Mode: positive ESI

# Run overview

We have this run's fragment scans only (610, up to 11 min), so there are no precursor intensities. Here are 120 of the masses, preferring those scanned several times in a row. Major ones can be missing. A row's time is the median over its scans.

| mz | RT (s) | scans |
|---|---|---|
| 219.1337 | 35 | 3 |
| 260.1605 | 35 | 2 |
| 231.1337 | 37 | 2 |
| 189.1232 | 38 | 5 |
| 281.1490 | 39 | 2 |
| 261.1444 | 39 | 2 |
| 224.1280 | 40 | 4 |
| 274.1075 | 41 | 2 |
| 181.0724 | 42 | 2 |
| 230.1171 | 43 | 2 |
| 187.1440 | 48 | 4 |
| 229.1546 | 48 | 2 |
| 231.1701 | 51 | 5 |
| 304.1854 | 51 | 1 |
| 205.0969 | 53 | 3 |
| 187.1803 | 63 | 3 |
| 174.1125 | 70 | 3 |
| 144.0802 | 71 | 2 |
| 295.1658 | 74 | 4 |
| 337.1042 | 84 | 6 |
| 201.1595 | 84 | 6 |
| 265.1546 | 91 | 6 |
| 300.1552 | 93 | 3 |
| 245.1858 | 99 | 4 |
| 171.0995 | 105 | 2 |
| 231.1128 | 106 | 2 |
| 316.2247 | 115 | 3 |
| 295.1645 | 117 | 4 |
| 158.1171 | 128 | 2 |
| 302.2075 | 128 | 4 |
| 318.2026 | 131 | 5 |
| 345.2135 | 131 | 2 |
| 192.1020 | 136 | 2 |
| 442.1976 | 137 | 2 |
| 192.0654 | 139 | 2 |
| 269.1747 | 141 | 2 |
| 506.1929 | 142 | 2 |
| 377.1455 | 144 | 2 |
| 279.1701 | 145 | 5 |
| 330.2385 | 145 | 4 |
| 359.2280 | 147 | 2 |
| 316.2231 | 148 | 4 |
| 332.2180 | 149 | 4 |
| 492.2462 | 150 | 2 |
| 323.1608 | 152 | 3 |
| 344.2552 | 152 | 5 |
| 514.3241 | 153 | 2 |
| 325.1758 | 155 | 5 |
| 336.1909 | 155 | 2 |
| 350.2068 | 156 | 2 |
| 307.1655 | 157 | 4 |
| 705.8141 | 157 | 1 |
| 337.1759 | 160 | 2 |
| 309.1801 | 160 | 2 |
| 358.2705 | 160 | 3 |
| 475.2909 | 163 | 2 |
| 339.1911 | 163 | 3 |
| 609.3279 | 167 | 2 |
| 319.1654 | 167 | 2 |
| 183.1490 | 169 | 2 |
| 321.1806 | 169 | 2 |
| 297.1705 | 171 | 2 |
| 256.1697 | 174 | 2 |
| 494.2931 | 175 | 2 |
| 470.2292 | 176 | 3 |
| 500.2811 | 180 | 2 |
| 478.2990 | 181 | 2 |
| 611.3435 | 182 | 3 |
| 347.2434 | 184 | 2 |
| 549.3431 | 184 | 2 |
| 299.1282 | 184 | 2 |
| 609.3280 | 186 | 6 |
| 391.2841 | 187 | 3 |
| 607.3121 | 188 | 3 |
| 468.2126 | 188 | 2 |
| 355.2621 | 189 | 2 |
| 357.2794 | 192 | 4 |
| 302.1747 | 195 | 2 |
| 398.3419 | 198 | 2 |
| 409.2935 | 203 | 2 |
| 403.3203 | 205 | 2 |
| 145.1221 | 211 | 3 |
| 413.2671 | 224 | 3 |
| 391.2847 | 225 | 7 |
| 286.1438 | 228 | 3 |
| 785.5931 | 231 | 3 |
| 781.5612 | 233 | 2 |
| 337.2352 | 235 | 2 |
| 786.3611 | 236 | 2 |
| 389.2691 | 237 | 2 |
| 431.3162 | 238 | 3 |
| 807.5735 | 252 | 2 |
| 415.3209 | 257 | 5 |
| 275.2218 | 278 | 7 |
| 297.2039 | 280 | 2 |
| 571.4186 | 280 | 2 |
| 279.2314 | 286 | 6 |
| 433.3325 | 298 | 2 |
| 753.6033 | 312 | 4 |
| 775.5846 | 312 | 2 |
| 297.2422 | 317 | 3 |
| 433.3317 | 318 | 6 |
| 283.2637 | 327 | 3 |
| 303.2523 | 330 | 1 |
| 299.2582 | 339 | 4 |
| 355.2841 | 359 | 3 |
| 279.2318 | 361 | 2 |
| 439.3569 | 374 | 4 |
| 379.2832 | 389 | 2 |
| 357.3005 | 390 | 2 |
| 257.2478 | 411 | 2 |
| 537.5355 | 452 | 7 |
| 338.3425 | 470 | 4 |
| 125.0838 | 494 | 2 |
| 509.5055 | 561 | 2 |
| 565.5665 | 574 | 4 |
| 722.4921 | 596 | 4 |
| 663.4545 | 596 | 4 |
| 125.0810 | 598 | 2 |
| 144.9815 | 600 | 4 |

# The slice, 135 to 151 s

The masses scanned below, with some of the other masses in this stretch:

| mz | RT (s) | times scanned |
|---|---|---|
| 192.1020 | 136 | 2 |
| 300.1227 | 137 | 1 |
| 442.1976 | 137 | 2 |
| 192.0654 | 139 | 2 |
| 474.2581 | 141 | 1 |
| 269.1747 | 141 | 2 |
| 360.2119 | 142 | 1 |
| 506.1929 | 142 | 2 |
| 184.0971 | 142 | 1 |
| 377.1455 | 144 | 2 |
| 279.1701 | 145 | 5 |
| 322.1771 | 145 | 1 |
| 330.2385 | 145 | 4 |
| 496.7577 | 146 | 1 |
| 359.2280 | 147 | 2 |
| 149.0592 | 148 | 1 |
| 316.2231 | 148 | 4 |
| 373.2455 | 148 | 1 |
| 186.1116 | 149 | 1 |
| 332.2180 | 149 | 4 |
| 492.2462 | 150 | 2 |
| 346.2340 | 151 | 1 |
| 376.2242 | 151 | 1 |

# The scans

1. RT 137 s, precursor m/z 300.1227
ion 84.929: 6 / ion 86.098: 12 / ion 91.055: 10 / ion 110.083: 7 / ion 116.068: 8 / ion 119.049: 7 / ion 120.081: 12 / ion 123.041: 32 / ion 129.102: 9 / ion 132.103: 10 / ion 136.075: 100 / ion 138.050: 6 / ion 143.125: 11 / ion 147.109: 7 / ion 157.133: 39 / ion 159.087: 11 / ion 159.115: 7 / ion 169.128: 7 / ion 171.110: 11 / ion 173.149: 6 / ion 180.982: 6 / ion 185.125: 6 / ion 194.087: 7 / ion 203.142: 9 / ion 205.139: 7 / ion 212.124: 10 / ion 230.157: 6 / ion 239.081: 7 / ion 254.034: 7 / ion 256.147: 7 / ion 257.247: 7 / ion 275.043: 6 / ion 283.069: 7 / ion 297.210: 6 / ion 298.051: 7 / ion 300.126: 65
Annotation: By mass alone: 120.081 C8H10N+, 91.055 C7H7+.

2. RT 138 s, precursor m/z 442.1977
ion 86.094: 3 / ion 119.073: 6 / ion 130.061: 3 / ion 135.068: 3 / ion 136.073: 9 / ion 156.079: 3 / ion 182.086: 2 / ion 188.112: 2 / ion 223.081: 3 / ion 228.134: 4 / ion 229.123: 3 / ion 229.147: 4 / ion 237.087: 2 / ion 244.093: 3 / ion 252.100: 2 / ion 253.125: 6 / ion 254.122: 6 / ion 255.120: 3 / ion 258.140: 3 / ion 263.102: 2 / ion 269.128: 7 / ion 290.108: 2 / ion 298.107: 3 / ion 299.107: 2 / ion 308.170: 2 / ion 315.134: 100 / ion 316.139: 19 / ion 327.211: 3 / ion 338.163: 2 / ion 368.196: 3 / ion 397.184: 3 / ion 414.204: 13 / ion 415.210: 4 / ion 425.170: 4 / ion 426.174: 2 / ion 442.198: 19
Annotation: Best ion formula, uncertain: C23H28N3O6+. Confidence 0.55.
Peaks: 269.128 C16H17N2O2+ (loss of C7H11NO4); 315.134 C17H19N2O4+ (loss of C6H9NO2); 414.204 C22H28N3O5+ (loss of CO); 425.170 C23H25N2O6+ (loss of NH3); 442.198 C23H28N3O6+ precursor

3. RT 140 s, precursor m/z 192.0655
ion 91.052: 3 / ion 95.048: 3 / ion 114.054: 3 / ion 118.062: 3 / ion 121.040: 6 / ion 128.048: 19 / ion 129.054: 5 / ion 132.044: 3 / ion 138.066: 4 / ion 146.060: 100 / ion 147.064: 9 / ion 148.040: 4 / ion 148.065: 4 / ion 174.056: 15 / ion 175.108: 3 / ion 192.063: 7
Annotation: [M+H]+ of (2-oxo-2,3-dihydro-1H-indol-3-yl)acetic acid (C10H9NO3); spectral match. O=C(O)CC1C(=O)Nc2ccccc21 Alternative with the same formula: O=C(O)Cc1c(O)[nH]c2ccccc12.
Peaks: 128.048 C9H6N+ (loss of CH2O2 + H2O); 132.044 C8H6NO+ (loss of C2H4O2); 146.060 C9H8NO+ (loss of CH2O2); 192.063 C10H10NO3+ precursor

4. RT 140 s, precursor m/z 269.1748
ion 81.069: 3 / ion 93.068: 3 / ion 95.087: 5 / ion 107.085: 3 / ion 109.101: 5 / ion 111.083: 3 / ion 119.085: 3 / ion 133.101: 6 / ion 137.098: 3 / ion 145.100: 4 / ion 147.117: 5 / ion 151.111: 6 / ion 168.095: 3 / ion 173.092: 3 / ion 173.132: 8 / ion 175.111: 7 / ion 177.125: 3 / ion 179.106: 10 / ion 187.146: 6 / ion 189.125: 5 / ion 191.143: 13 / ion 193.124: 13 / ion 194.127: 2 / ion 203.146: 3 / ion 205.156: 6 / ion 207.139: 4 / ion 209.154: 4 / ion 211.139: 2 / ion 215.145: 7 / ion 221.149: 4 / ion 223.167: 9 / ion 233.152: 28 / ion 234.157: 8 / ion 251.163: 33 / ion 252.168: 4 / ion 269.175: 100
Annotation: Ion C15H25O4+, likely [M+H]+ of C15H24O4; structure open. Confidence 0.84.
Chance of each structure for C15H24O4 [M+H]+: Deoxydihydro-artemisinin, CC1CCC2C(C)C(O)OC3OC4(C)CCC1C32O4: 10%; CC1CCC2C(C)COC3OC4(C)CCC1C32OO4: 3%; other: 87%
Peaks: 81.069 C6H9+ (loss of C9H16O4); 107.085 C8H11+ (loss of C7H14O4); 109.101 C8H13+ (loss of C7H12O4); 119.085 C9H11+ (loss of C6H14O4); 133.101 C10H13+ (loss of C5H12O4); 145.100 C11H13+; 147.117 C11H15+ (loss of C4H10O4); 151.111 C10H15O+ (loss of C5H10O3); 173.132 C13H17+; 175.111 C12H15O+; 179.106 C11H15O2+ (loss of C4H10O2); 191.143 C13H19O+ (loss of C2H6O3); 209.154 C13H21O2+ (loss of C2H4O2); 233.152 C15H21O2+ (loss of 2 H2O); 251.163 C15H23O3+ (loss of H2O); 269.175 C15H25O4+ precursor

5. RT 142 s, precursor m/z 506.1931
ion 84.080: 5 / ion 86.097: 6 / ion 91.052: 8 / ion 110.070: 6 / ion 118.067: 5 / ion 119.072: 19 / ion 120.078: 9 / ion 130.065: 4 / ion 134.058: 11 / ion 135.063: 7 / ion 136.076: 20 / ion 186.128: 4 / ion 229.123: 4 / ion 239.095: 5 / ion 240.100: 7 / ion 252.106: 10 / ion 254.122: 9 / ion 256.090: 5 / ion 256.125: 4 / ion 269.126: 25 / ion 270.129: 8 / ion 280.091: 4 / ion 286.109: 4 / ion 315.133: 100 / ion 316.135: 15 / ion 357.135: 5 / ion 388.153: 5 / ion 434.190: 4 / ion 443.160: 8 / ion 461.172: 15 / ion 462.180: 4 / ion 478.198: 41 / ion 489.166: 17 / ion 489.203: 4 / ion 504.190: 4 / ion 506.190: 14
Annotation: Best ion formula, uncertain: C27H28N3O7+. Confidence 0.76.
Chance of each structure for C27H27N3O7 [M+H]+: NC1Cc2ccc(O)c(c2)Oc2ccc(cc2)CC(C(=O)O)NC(=O)C(Cc2ccc(O)cc2)NC1=O (in silico): 12%; other: 88%
Peaks: 84.080 C5H10N+; 86.097 C5H12N+; 110.070 C5H8N3+; 119.072 C8H9N+•; 136.076 C8H10NO+; 240.100 C15H14NO2+; 252.106 C9H18NO7+; 269.126 C16H17N2O2+; 315.133 C17H19N2O4+ (loss of C10H9NO3); 388.153 C24H22NO4+ (loss of C3H6N2O3); 443.160 C26H23N2O5+ (loss of CH5NO2); 461.172 C26H25N2O6+ (loss of CH3NO); 478.198 C26H28N3O6+ (loss of CO); 489.166 C27H25N2O7+ (loss of NH3); 506.190 C27H28N3O7+ precursor

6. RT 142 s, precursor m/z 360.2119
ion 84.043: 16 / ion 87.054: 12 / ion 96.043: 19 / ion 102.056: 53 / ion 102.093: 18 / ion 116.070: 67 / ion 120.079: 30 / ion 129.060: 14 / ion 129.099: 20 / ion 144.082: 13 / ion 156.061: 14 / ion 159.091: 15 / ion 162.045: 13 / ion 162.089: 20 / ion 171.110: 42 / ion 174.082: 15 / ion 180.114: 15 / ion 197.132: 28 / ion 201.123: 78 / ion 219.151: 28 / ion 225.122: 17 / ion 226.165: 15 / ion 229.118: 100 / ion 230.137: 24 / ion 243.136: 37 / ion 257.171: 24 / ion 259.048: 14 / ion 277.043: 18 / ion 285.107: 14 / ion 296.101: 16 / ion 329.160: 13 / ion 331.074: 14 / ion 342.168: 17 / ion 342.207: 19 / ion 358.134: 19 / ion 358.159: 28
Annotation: Best ion formula, uncertain: C16H30N3O6+. This spectrum alone may not be enough to confirm it. Confidence 0.59.
Peaks: 87.054 C3H7N2O+; 102.056 C4H8NO2+; 116.070 C5H10NO2+; 159.091 C10H11N2+; 197.132 C15H17+; 201.123 C9H17N2O3+ (loss of C7H13NO3); 225.122 C11H17N2O3+ (loss of C5H13NO3); 229.118 C10H17N2O4+ (loss of C6H13NO2); 243.136 C14H17N3O+•

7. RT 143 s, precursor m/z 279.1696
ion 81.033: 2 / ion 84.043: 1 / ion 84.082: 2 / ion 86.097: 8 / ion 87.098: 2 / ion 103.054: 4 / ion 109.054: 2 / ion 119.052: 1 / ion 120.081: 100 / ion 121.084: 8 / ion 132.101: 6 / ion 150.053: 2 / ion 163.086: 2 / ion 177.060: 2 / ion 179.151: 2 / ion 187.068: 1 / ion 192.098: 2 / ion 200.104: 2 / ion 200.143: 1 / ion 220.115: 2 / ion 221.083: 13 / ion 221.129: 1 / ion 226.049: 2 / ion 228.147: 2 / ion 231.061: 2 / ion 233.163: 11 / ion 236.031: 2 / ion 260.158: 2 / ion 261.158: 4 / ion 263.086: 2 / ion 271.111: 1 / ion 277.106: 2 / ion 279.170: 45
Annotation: [M+H]+ of C15H22N2O3. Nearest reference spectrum H-Phe-Leu-OH, CC(C)CC(NC(=O)C(N)Cc1ccccc1)C(=O)O; the fit is partial, so an isomer is as likely. Alternative with the same formula: Phenylalanylisoleucine (CCC(C)C(NC(=O)C(N)Cc1ccccc1)C(=O)O).
Peaks: 84.082 C5H10N+ (loss of C10H13NO3); 86.097 C5H12N+ (loss of C10H11NO3); 103.054 C8H7+ (loss of C7H16N2O3); 120.081 C8H10N+ (loss of C7H13NO3); 132.101 C6H14NO2+ (loss of C9H9NO); 233.163 C14H21N2O+ (loss of CH2O2); 279.170 C15H23N2O3+ precursor

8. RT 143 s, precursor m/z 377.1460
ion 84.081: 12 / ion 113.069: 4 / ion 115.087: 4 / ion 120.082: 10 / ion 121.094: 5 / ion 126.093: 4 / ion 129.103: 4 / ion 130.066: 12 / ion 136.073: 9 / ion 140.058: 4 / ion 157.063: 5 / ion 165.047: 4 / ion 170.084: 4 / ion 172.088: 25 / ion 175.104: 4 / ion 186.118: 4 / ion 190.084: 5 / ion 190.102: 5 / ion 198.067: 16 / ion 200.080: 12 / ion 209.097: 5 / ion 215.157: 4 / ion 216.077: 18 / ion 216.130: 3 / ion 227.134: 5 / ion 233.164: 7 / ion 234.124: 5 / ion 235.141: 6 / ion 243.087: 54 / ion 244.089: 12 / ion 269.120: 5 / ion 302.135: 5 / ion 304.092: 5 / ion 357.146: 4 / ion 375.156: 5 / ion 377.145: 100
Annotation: [M+H]+ of C17H20N4O6; best candidate, uncertain: Riboflavin, Cc1cc2nc3c(=O)[nH]c(=O)nc-3n(CC(O)C(O)C(O)CO)c2cc1C. Confidence 0.67.
Chance of each structure for C17H20N4O6 [M+H]+: Riboflavin, Cc1cc2nc3c(=O)[nH]c(=O)nc-3n(CC(O)C(O)C(O)CO)c2cc1C: 67%; Cc1cc2nc(-c3nnco3)c(=O)n(CC(O)C(O)C(O)CO)c2cc1C: 9%; Cc1cc2nc3[nH]c(=O)n(CC(O)C(O)C(O)CO)c(=O)c3nc2cc1C: 8%; Cc1cccc2c1nc1c(=O)n(C)c(=O)nc-1n2CC(O)C(O)C(O)CO: 6%; other: 10%
Peaks: 84.081 C5H10N+; 115.087 C5H11N2O+; 172.088 C12H12O+•; 200.080 C11H10N3O+ (loss of C6H11NO5); 216.077 C11H10N3O2+ (loss of C6H11NO4); 233.164 C14H21N2O+ (loss of C3N2O5); 234.124 C12H16N3O2+ (loss of C5H5NO4); 304.092 C14H14N3O5+ (loss of C3H7NO); 377.145 C17H21N4O6+ precursor

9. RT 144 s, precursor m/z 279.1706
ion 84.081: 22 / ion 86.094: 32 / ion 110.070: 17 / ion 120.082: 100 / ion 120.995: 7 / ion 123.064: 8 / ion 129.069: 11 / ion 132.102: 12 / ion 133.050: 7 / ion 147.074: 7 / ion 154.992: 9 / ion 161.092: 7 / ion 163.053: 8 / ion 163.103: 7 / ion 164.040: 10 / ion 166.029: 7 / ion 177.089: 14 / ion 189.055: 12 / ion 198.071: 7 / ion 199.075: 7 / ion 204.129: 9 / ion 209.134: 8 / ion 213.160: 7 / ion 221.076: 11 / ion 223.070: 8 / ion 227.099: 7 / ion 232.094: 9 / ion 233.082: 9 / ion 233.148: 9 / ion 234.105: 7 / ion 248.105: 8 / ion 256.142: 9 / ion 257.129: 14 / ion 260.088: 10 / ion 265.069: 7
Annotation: Ion C15H23N2O3+, likely [M+H]+ of C15H22N2O3; structure open.

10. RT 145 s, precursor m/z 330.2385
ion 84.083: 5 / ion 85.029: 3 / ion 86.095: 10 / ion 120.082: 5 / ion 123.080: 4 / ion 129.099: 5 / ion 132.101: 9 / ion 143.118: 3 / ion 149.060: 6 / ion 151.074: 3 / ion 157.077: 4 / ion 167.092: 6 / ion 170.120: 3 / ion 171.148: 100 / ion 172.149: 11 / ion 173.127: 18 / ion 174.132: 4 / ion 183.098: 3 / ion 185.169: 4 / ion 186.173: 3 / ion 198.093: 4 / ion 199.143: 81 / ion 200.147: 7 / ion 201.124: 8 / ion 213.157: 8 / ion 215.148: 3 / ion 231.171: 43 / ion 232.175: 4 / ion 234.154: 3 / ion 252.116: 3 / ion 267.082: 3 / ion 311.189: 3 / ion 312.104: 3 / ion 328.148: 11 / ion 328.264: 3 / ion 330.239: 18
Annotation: Ion C16H32N3O4+, likely [M+H]+ of C16H31N3O4; structure open. Confidence 0.97.
Chance of each structure for C16H31N3O4 [M+H]+: Val-Val-Ile, CCC(C)C(NC(=O)C(NC(=O)C(N)C(C)C)C(C)C)C(=O)O: 16%; Val-Val-Leu, CC(C)CC(NC(=O)C(NC(=O)C(N)C(C)C)C(C)C)C(=O)O: 12%; other: 72%
Peaks: 86.095 C5H12N+; 120.082 C8H10N+; 123.080 C8H11O+; 132.101 C6H14NO2+ (loss of C10H18N2O2); 149.060 C9H9O2+; 171.148 C9H19N2O+ (loss of C7H13NO3); 173.127 C8H17N2O2+ (loss of C8H15NO2); 199.143 C10H19N2O2+ (loss of C6H13NO2); 201.124 C9H17N2O3+ (loss of C7H15NO); 231.171 C11H23N2O3+ (loss of C5H9NO); 330.239 C16H32N3O4+ precursor

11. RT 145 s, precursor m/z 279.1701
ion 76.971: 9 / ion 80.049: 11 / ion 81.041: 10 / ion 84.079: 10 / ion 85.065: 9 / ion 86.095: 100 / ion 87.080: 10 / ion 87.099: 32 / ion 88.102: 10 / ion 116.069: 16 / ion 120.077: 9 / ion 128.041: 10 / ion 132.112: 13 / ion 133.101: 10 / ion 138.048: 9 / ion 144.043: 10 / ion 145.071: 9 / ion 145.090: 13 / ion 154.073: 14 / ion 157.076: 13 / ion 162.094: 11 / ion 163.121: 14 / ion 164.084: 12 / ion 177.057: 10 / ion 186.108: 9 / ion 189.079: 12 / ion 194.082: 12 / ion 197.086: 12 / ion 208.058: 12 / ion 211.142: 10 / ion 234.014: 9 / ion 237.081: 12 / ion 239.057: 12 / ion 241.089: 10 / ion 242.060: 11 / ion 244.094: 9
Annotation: The ion is C15H23N2O3+. A better scan would help confirm this. Some main peaks are unassigned, so the spectrum may be mixed.

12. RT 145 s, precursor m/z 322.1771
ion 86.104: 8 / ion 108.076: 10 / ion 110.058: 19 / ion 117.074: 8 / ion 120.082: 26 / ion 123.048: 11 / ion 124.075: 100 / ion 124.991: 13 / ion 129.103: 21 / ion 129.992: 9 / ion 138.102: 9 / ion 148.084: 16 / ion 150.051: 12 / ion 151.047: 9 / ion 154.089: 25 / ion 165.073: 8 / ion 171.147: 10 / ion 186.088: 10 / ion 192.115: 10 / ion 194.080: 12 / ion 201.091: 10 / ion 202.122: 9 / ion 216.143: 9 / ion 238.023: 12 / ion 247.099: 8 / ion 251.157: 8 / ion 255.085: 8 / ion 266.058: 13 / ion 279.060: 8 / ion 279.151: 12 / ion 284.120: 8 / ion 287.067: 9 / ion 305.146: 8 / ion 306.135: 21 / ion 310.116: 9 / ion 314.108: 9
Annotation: Best ion formula, uncertain: C16H24N3O4+. Confidence 0.68.
Peaks: 120.082 C8H10N+; 124.075 C7H10NO+ (loss of C9H14N2O3); 129.103 C6H13N2O+ (loss of C10H11NO3); 138.102 C7H12N3+ (loss of C9H12O4); 150.051 C3H8N3O4+ (loss of C13H16); 186.088 C7H12N3O3+ (loss of C9H12O); 192.115 C12H16O2+•; 194.080 C10H12NO3+ (loss of C6H12N2O); 201.091 C13H13O2+ (loss of C3H11N3O2); 202.122 C13H16NO+ (loss of C3H8N2O3)

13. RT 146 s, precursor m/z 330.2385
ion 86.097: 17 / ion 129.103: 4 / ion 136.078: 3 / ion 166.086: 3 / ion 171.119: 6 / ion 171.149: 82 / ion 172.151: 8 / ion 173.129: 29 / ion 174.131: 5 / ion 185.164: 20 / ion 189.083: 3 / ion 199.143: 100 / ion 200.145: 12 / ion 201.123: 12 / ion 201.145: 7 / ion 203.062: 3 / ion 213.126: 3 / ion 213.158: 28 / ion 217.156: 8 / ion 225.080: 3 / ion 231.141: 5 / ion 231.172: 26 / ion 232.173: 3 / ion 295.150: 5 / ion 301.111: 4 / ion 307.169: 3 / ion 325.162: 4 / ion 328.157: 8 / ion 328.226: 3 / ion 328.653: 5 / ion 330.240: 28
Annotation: Ion C16H32N3O4+, likely [M+H]+ of C16H31N3O4; structure open. Confidence 0.98.
Chance of each structure for C16H31N3O4 [M+H]+: Val-Val-Ile, CCC(C)C(NC(=O)C(NC(=O)C(N)C(C)C)C(C)C)C(=O)O: 16%; Val-Val-Leu, CC(C)CC(NC(=O)C(NC(=O)C(N)C(C)C)C(C)C)C(=O)O: 12%; other: 72%
Peaks: 86.097 C5H12N+; 171.149 C9H19N2O+ (loss of C7H13NO3); 173.129 C8H17N2O2+ (loss of C8H15NO2); 185.164 C10H21N2O+ (loss of C6H11NO3); 199.143 C10H19N2O2+ (loss of C6H13NO2); 201.123 C9H17N2O3+ (loss of C7H15NO); 217.156 C10H21N2O3+ (loss of C6H11NO); 231.172 C11H23N2O3+ (loss of C5H9NO); 330.240 C16H32N3O4+ precursor

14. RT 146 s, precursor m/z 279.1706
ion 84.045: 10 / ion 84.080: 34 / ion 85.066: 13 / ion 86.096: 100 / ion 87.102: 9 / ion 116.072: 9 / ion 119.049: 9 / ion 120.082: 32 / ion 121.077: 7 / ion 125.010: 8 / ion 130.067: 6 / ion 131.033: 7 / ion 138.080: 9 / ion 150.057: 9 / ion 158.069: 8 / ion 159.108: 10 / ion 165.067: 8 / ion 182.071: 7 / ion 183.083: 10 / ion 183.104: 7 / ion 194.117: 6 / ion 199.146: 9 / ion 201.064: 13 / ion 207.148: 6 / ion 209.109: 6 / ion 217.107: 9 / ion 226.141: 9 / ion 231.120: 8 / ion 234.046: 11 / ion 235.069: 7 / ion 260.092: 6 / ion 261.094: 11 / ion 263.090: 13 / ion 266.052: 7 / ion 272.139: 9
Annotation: Ion C15H23N2O3+, likely [M+H]+ of C15H22N2O3; structure open. A better scan would help confirm this. Confidence 0.87.
Peaks: 84.045 C4H6NO+ (loss of C11H17NO2); 84.080 C5H10N+ (loss of C10H13NO3); 86.096 C5H12N+ (loss of C10H11NO3); 119.049 C8H7O+ (loss of C7H16N2O2); 194.117 C11H16NO2+ (loss of C4H7NO); 207.148 C12H19N2O+ (loss of C3H4O2)

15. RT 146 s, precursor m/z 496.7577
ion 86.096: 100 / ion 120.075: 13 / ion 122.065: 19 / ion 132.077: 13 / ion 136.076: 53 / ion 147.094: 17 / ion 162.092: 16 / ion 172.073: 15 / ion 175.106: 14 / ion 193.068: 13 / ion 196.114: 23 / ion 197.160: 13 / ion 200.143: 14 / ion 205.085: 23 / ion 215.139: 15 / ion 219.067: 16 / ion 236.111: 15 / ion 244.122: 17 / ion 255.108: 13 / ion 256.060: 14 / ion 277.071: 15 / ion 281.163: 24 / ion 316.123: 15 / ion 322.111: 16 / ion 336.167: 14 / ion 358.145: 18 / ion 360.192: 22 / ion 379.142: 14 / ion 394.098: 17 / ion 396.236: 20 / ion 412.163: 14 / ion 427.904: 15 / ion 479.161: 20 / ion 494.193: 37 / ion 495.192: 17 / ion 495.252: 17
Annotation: By mass alone: 136.076 C8H10NO+, 86.096 C5H12N+. Possible markers: 136.076 (tyrosine immonium), 86.096 (leucine or isoleucine immonium).

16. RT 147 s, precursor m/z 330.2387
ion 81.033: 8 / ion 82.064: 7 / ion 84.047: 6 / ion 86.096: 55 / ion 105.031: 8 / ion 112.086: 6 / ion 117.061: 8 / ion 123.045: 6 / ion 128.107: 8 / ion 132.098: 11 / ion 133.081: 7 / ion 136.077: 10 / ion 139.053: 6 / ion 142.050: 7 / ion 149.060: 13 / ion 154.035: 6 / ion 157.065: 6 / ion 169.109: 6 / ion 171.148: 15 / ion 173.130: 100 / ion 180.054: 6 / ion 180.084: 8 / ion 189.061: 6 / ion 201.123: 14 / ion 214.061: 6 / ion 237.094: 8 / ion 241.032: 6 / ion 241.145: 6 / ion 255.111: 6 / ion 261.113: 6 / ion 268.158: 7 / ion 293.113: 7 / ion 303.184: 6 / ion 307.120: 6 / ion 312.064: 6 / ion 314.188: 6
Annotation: The ion is C16H32N3O4+. A better scan would help confirm this.

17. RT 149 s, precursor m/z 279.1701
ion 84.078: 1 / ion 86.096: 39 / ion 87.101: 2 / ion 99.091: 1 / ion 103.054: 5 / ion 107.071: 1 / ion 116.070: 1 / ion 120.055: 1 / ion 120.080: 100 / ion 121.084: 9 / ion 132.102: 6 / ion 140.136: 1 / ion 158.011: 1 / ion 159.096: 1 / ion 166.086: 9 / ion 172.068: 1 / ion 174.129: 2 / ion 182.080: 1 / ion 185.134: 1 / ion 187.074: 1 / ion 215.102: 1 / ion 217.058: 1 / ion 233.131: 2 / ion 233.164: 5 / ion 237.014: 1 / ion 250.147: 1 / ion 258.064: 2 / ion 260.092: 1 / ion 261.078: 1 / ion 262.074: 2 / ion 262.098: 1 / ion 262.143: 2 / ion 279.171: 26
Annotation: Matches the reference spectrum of H-Phe-Leu-OH. Formula C15H22N2O3, ion [M+H]+, structure CC(C)CC(NC(=O)C(N)Cc1ccccc1)C(=O)O. The spectrum does not separate it from Phenylalanylisoleucine (CCC(C)C(NC(=O)C(N)Cc1ccccc1)C(=O)O).
Peaks: 86.096 C5H12N+ (loss of C10H11NO3); 103.054 C8H7+ (loss of C7H16N2O3); 120.080 C8H10N+ (loss of C7H13NO3); 132.102 C6H14NO2+ (loss of C9H9NO); 233.164 C14H21N2O+ (loss of CH2O2); 279.171 C15H23N2O3+ precursor

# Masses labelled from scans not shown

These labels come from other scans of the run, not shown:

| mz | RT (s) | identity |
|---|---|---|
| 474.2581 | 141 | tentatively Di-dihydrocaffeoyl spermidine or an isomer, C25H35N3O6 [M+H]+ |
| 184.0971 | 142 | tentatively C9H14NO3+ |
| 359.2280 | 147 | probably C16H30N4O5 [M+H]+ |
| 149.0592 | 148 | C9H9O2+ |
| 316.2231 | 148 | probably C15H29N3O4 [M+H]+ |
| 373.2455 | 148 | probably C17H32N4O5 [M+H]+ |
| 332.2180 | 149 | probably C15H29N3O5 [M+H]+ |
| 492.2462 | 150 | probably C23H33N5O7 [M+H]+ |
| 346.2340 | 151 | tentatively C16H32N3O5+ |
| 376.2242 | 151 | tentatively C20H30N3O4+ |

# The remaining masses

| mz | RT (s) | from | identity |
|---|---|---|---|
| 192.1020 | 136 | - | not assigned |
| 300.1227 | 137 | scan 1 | not assigned |
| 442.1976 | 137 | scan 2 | tentatively C23H28N3O6+ |
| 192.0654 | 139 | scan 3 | putatively (2-oxo-2,3-dihydro-1H-indol-3-yl)acetic acid or an isomer, C10H9NO3 [M+H]+ |
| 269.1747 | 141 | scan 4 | probably C15H24O4 [M+H]+ |
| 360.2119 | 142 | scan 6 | tentatively C16H30N3O6+ |
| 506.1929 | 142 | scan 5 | tentatively C27H28N3O7+ |
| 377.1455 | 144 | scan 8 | tentatively Riboflavin, C17H20N4O6 [M+H]+ |
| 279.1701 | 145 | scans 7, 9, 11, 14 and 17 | putatively H-Phe-Leu-OH or an isomer, C15H22N2O3 [M+H]+ |
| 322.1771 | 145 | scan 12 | tentatively C16H24N3O4+ |
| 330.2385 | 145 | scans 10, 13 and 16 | probably C16H31N3O4 [M+H]+ |
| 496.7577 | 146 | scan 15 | not assigned |
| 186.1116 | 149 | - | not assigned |